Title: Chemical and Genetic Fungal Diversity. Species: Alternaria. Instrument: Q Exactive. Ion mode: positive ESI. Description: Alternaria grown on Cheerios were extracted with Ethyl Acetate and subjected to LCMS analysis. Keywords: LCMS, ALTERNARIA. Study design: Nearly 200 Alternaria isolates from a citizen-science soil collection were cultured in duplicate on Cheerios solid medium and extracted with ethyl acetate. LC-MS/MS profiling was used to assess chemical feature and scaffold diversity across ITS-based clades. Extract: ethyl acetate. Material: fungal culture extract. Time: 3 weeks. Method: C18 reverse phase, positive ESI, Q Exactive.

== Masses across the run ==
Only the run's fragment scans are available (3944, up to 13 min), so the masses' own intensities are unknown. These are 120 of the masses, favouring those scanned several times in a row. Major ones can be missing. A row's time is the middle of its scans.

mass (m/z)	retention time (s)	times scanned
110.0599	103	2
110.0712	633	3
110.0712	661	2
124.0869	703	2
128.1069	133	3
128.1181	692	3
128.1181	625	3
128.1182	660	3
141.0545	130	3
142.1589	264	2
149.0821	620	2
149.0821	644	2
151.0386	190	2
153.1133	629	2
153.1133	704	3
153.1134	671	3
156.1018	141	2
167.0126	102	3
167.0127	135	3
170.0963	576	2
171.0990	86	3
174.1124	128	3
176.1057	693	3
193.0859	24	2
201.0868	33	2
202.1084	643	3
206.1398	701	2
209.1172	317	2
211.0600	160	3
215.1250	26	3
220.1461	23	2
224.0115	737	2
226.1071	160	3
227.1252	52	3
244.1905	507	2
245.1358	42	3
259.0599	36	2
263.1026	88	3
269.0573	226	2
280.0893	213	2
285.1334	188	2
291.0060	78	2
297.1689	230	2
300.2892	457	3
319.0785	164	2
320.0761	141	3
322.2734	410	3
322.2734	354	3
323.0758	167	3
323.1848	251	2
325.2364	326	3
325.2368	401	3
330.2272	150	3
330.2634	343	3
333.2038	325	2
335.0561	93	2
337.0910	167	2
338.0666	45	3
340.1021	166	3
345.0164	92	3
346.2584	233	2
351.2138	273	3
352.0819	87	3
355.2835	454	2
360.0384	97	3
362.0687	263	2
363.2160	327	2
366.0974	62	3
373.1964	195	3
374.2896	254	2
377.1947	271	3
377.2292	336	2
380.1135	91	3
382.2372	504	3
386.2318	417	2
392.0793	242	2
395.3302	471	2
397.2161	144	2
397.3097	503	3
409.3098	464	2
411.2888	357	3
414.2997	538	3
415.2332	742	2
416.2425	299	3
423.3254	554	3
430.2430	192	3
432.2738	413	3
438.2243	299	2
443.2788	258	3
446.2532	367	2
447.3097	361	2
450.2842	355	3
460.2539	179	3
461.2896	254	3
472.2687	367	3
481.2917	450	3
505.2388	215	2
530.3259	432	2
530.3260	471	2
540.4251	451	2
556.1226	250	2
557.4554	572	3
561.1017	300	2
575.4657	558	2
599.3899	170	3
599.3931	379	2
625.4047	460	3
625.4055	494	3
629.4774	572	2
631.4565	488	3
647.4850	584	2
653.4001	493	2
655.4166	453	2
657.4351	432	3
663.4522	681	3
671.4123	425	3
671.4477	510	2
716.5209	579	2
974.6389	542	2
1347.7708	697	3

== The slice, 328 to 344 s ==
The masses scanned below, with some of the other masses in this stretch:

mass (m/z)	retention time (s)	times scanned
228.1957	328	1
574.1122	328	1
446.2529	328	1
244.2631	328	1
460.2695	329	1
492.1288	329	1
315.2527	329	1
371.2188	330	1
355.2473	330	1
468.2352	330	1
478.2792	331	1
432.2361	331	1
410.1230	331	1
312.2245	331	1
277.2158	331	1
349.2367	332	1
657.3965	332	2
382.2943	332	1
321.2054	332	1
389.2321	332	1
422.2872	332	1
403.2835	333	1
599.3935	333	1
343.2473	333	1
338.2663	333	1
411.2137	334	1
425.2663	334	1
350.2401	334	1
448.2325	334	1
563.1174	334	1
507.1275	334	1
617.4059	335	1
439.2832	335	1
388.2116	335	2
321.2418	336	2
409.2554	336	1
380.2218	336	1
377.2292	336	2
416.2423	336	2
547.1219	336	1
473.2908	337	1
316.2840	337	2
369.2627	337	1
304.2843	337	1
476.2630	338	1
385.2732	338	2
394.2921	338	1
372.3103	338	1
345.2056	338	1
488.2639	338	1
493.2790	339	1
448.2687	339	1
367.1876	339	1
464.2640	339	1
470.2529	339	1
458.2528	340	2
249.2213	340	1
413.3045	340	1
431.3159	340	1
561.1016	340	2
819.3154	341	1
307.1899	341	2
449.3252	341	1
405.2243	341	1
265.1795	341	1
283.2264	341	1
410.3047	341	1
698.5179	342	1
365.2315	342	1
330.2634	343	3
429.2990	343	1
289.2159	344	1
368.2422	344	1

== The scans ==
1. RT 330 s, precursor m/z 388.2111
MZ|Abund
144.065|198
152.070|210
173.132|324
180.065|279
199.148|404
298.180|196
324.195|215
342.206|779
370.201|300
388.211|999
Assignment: Fragment formulas: 370.201 C22H28NO4+, 342.206 C21H28NO3+, 199.148 C15H19+, 173.132 C13H17+. Composition C22H30NO5+; not identified further. Estimated probability 1.00.

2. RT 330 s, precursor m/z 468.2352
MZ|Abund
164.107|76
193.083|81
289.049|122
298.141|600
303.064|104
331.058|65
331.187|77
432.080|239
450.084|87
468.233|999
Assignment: Best ion formula, uncertain: C25H35NNaO6+. Another ion of the same compound would help confirm this. Estimated probability 0.81.

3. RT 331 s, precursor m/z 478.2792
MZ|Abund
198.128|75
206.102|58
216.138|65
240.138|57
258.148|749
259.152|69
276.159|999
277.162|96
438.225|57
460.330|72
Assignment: C26H40NO7+; most likely C26H39NO7 as [M+H]+. No structure assigned. Estimated probability 0.73.

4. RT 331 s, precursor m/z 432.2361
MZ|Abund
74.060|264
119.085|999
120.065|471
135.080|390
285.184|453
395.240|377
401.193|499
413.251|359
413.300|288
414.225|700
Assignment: Precursor loses H2O to 414.225. C24H34NO6+; most likely C24H33NO6 as [M+H]+. No structure assigned. This scan alone may not settle the call. Estimated probability 0.85.

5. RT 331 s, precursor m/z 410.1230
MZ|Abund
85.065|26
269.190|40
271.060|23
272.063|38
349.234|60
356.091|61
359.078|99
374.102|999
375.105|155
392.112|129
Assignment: Precursor loses H2O to 392.112, 2 H2O to 374.102. C22H20NO7+; most likely C22H19NO7 as [M+H]+. No structure assigned. Estimated probability 0.86.

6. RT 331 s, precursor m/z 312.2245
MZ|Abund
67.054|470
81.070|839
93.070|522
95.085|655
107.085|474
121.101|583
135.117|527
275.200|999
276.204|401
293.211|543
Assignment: Composition C18H31O4+; not identified further. The selected precursor is its M+1 isotope peak. Estimated probability 0.96.

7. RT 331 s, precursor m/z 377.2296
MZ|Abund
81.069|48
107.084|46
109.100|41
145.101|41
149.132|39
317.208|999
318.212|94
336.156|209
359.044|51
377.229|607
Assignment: Precursor loses C2H4O2 to 317.208. Best ion formula, uncertain: C20H34NaO5+. This scan alone may not settle the call. Estimated probability 0.90.
Possible structures for C20H34O5 [M+Na]+ (probability): 1-O-acetyl hygrophorone E12, CCCCCCCCCCCCC(=O)C1(O)C(O)C=CC1OC(C)=O, p=0.19; CC(=O)OC1CC(C)C2COC(C)(C)OCC3(C)CC(C)(C)C1C23O, p=0.03; something else, p=0.78

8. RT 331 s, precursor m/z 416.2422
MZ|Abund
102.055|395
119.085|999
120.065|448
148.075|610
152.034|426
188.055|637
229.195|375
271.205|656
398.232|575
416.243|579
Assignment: Assigned product ions: 271.205 C19H27O+, 188.055 C7H10NO5+, 119.085 C9H11+. C24H34NO5+; most likely C24H33NO5 as [M+H]+. No structure assigned. Estimated probability 0.89.

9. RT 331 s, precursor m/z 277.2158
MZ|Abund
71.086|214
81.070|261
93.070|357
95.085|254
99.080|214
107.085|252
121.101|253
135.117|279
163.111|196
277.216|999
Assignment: Assigned ions: 135.117 C10H15+, 107.085 C8H11+, 95.085 C7H11+, 93.070 C7H9+, 81.070 C6H9+, 71.086 C5H11+. Composition C18H29O2+; not identified further. Estimated probability 1.00.

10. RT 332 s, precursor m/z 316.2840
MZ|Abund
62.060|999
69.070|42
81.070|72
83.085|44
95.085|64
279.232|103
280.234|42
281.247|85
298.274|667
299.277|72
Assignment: Composition C18H38NO3+; not identified further. Estimated probability 1.00.

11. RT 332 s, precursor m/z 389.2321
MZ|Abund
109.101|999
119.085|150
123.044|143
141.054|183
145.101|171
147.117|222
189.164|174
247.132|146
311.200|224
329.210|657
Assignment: Precursor loses C2H4O2 to 329.210. Assigned product ions: 329.210 C21H29O3+, 311.200 C21H27O2+, 189.164 C14H21+, 147.117 C11H15+, 141.054 C7H9O3+, 109.101 C8H13+. C23H33O5+; most likely C23H32O5 as [M+H]+. No structure assigned. Estimated probability 0.89. Class: Prenol lipids.
Possible structures for C23H32O5 [M+H]+ (probability): Tricycloalternarene b, CC(=O)OCC(C)=CCCC(C)C1=CCC2(C)OC3=C(CC12)C(=O)C(O)CC3, p=0.11; CC(=O)OC(C)(C)C=CCC(C)C1=CCC2(C)OC3=C(CC12)C(=O)C(O)CC3 (in silico), p=0.04; CC(=O)OCC(C)=CCCC(C)C1=CCC2(C)OC3=C(CC12)C(=O)CCC3O (in silico), p=0.04; something else, p=0.81

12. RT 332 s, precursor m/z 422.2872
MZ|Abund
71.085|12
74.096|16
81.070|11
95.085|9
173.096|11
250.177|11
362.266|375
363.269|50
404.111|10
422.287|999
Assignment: Precursor loses C2H4O2 to 362.266. Peaks explained: 362.266 C20H37NNaO3+, 74.096 C4H12N+. C22H41NNaO5+; most likely C22H41NO5 as [M+Na]+. No structure assigned. Estimated probability 0.80.

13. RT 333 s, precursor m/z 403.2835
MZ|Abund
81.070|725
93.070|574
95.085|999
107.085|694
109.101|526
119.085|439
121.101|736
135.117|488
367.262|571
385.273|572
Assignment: Precursor loses H2O to 385.273, 2 H2O to 367.262. Tentatively terpestacin, CC1=CCC2(C)C(=O)C(O)=C(C(C)CO)C2CC=C(C)C(O)CCC(C)=CCC1 (C25H38O4, [M+H]+). Estimated probability 0.51.
Possible structures for C25H38O4 [M+H]+ (probability): terpestacin, CC1=CCC2(C)C(=O)C(O)=C(C(C)CO)C2CC=C(C)C(O)CCC(C)=CCC1, p=0.51; something else, p=0.49

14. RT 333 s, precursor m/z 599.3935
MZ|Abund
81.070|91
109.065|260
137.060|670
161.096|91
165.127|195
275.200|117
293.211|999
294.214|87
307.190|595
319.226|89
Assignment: Composition C36H55O7+; not identified further. Estimated probability 0.96.

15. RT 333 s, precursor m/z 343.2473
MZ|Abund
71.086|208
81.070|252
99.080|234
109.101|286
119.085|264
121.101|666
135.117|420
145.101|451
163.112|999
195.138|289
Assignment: Fragments: 163.112 C11H15O+, 145.101 C11H13+. C19H35O5+; most likely C19H34O5 as [M+H]+. No structure assigned. Estimated probability 0.95.

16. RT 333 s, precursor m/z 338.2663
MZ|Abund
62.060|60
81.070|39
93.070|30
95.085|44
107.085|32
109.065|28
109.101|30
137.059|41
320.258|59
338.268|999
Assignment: Low-mass fragments fit 109.101 C8H13+, 107.085 C8H11+, 95.085 C7H11+, 81.070 C6H9+, 62.060 C2H8NO+. Formula: undetermined. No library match.

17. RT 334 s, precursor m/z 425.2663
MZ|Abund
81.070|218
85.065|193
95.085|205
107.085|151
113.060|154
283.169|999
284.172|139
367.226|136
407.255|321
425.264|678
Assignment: Comes out with scan 13, and together they fit one molecule, C25H38O4, as [M+H]+ there and [M+Na]+ here. From this scan alone: Precursor loses H2O to 407.255. Low-mass fragments fit 113.060 C6H9O2+, 107.085 C8H11+, 95.085 C7H11+, 85.065 C5H9O+, 81.070 C6H9+. Ranked ion formulas (unconfirmed): C25H38NaO4+ 0.08. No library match.

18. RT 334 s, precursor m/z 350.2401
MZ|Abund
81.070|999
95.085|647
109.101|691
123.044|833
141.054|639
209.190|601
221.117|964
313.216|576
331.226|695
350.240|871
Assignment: Best ion formula, uncertain: C21H33O4+. The selected precursor is its M+1 isotope peak. Estimated probability 0.86.

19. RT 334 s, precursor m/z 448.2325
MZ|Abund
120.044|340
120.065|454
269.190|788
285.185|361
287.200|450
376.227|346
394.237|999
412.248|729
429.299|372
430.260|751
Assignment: Best ion formula, uncertain: C24H34NO7+. Estimated probability 0.57.

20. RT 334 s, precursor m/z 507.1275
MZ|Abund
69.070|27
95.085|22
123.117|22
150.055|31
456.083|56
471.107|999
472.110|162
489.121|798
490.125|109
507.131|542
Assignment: Precursor loses 2 H2O to 471.107. C27H23O10+; most likely C27H22O10 as [M+H]+. No structure assigned.

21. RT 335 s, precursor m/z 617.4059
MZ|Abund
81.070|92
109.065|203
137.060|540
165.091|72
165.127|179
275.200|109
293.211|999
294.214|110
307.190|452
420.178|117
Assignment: Low-mass fragments fit 165.127 C11H17O+, 137.060 C8H9O2+, 109.065 C7H9O+, 81.070 C6H9+. Ranked ion formulas (unconfirmed): C36H57O8+ 0.57; C37H53N4O4+ 0.15. If right, neutral C36H56O8, [M+H]+. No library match.

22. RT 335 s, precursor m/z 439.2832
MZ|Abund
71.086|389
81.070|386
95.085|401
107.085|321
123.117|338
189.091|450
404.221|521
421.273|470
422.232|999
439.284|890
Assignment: Precursor loses H2O to 421.273. Composition C28H39O4+; not identified further. Estimated probability 0.93.

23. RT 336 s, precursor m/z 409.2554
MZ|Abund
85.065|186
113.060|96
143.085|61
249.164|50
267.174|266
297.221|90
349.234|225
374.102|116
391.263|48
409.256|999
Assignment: Precursor loses C2H4O2 to 349.234. C21H38NaO6+; most likely C21H38O6 as [M+Na]+. No structure assigned. Estimated probability 0.90. Class: Fatty Acyls. This scan alone may not settle the call.
Possible structures for C21H38O6 [M+Na]+ (probability): CCCCCC1OC(C(CCCCCCCC(=O)OC)OC(C)=O)CC1O, p=0.09; 8-acetyloxy-2,2,14,14-tetramethylpentadecanedioic acid, CC(=O)OC(CCCCCC(C)(C)C(=O)O)CCCCCC(C)(C)C(=O)O, p=0.05; something else, p=0.86

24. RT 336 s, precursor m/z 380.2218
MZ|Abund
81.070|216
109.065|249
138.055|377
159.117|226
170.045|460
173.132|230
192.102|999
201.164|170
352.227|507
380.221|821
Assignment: Comes out with scan 8, and together they fit one molecule, C24H33NO5, as [M+H]+ there and [M+H-2H2O]+ here. So this ion is probably C24H30NO3+.

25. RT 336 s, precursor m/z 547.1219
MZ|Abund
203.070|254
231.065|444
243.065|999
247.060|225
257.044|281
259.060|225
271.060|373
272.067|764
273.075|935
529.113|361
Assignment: C29H23O11+; most likely C29H22O11 as [M+H]+. No structure assigned. Estimated probability 0.91.

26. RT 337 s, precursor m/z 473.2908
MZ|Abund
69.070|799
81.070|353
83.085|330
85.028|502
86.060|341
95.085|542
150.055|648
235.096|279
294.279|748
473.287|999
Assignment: Best ion formula, uncertain: C28H41O6+. This scan alone may not settle the call. Estimated probability 0.88.

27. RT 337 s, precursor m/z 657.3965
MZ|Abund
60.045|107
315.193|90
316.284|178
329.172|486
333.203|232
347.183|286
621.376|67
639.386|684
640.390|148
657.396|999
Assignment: Fragment formulas: 639.386 C36H56NaO8+, 329.172 C18H26NaO4+. C36H58NaO9+; most likely C36H58O9 as [M+Na]+. No structure assigned. Estimated probability 0.97.

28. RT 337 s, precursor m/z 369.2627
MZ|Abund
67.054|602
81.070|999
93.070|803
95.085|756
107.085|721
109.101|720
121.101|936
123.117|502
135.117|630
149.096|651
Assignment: C21H37O5+; most likely C21H36O5 as [M+H]+. No structure assigned. Estimated probability 0.85.

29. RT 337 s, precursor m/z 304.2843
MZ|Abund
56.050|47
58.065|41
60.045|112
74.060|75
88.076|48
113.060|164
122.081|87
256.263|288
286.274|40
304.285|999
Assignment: Composition C17H38NO3+; not identified further. Estimated probability 0.99. Class: Organonitrogen compounds.

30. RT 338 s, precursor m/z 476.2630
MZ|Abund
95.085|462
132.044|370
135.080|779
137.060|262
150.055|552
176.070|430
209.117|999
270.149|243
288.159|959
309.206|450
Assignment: Fragment formulas: 288.159 C17H22NO3+, 209.117 C12H17O3+. Composition C26H38NO7+; not identified further. Estimated probability 0.94.

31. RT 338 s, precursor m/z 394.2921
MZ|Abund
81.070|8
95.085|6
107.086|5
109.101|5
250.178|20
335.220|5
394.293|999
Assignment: Precursor loses C3H9N to 335.220. Tentatively the lipid NAE 19:1;O2 (C21H41NO4, [M+Na]+). Another ion of the same compound would help confirm this. Estimated probability 0.71.

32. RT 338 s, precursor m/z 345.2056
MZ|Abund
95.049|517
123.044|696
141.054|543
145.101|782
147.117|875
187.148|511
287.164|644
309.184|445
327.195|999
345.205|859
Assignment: Composition C21H29O4+; not identified further. Estimated probability 1.00.

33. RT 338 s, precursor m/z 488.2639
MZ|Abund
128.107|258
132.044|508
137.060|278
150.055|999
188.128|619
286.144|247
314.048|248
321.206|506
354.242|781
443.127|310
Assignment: Peaks explained: 354.242 C23H32NO2+, 150.055 C8H8NO2+. Best ion formula, uncertain: C27H38NO7+. Estimated probability 0.82.

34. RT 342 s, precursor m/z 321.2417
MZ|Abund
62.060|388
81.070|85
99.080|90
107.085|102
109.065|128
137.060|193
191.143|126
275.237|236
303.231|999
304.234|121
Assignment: C20H33O3+; most likely C20H32O3 as [M+H]+. No structure assigned. Estimated probability 0.92.

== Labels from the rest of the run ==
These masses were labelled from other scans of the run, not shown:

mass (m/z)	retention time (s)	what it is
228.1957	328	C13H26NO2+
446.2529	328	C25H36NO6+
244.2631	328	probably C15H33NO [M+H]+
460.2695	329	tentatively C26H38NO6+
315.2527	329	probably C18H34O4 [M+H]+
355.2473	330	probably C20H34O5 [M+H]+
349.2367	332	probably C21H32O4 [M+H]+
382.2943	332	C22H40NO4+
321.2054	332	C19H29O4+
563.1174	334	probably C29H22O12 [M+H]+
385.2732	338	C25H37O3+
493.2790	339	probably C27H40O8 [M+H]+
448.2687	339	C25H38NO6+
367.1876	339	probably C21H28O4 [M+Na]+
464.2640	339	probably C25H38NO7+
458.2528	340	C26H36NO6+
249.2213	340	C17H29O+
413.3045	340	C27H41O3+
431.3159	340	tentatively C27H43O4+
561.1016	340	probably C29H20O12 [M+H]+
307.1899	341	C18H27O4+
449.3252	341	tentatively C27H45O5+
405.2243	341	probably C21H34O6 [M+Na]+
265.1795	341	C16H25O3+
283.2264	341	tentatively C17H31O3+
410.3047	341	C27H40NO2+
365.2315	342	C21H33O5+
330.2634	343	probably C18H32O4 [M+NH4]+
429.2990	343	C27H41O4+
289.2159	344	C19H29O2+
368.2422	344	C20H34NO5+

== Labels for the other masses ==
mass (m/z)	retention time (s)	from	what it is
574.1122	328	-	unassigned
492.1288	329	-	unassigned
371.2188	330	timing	probably [M+Na]+ of the molecule that gives 349.2367 (C21H32O4)
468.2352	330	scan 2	tentatively C25H35NNaO6+
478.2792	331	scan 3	probably C26H39NO7 [M+H]+
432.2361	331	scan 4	probably C24H33NO6 [M+H]+
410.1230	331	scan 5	probably C22H19NO7 [M+H]+
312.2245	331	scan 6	perhaps an isotope peak of C18H31O4+
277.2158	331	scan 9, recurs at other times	C18H29O2+ (perhaps background, or a peak's tail)
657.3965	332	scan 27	probably C36H58O9 [M+Na]+
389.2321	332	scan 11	probably C23H32O5 [M+H]+
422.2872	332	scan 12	probably C22H41NO5 [M+Na]+
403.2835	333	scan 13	tentatively terpestacin, C25H38O4 [M+H]+
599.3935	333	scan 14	C36H55O7+
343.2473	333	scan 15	probably C19H34O5 [M+H]+
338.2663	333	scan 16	unassigned
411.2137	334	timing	probably [M+Na]+ of the molecule that gives 389.2321 (C23H32O5)
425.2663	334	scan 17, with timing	probably [M+Na]+ of the molecule that gives 403.2835 (tentatively terpestacin)
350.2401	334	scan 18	perhaps an isotope peak of C21H33O4+
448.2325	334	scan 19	tentatively C24H34NO7+
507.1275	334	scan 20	probably C27H22O10 [M+H]+
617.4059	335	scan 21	unassigned
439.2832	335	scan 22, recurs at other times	C28H39O4+ (perhaps background, or a peak's tail)
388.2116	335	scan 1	C22H30NO5+
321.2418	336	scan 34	probably C20H32O3 [M+H]+
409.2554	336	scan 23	probably C21H38O6 [M+Na]+
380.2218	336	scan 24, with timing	probably [M+H-2H2O]+ of the molecule that gives 416.2423 (C24H33NO5)
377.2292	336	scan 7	tentatively C20H34NaO5+
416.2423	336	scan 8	probably C24H33NO5 [M+H]+
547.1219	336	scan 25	probably C29H22O11 [M+H]+
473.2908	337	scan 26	tentatively C28H41O6+
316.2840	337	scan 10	C18H38NO3+
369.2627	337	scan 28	probably C21H36O5 [M+H]+
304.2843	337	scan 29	C17H38NO3+
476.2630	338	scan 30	C26H38NO7+
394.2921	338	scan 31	tentatively NAE 19:1;O2, C21H41NO4 [M+Na]+
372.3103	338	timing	probably [M+H]+ of the molecule that gives 394.2921 (tentatively NAE 19:1;O2)
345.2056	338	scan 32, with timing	probably [M+H]+ of the molecule that gives 367.1876 (C21H28O4)
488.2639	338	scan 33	tentatively C27H38NO7+
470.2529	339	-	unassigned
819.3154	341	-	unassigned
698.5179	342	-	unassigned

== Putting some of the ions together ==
- At 332 s, 2 masses probably come from one molecule, C21H32O4: 349.2367 [M+H]+ and 371.2188 [M+Na]+.
- At 332 s, 2 masses probably come from one molecule, C23H32O5: 389.2321 [M+H]+ and 411.2137 [M+Na]+.
- At 333 s, 2 masses probably come from one molecule, tentatively terpestacin (C25H38O4): 403.2835 [M+H]+ and 425.2663 [M+Na]+.
- At 336 s, 2 masses probably come from one molecule, C24H33NO5: 416.2423 [M+H]+ and 380.2218 [M+H-2H2O]+.
- At 338 s, 2 masses probably come from one molecule, tentatively NAE 19:1;O2 (C21H41NO4): 394.2921 [M+Na]+ and 372.3103 [M+H]+.
- At 339 s, 2 masses probably come from one molecule, C21H28O4: 367.1876 [M+Na]+ and 345.2056 [M+H]+.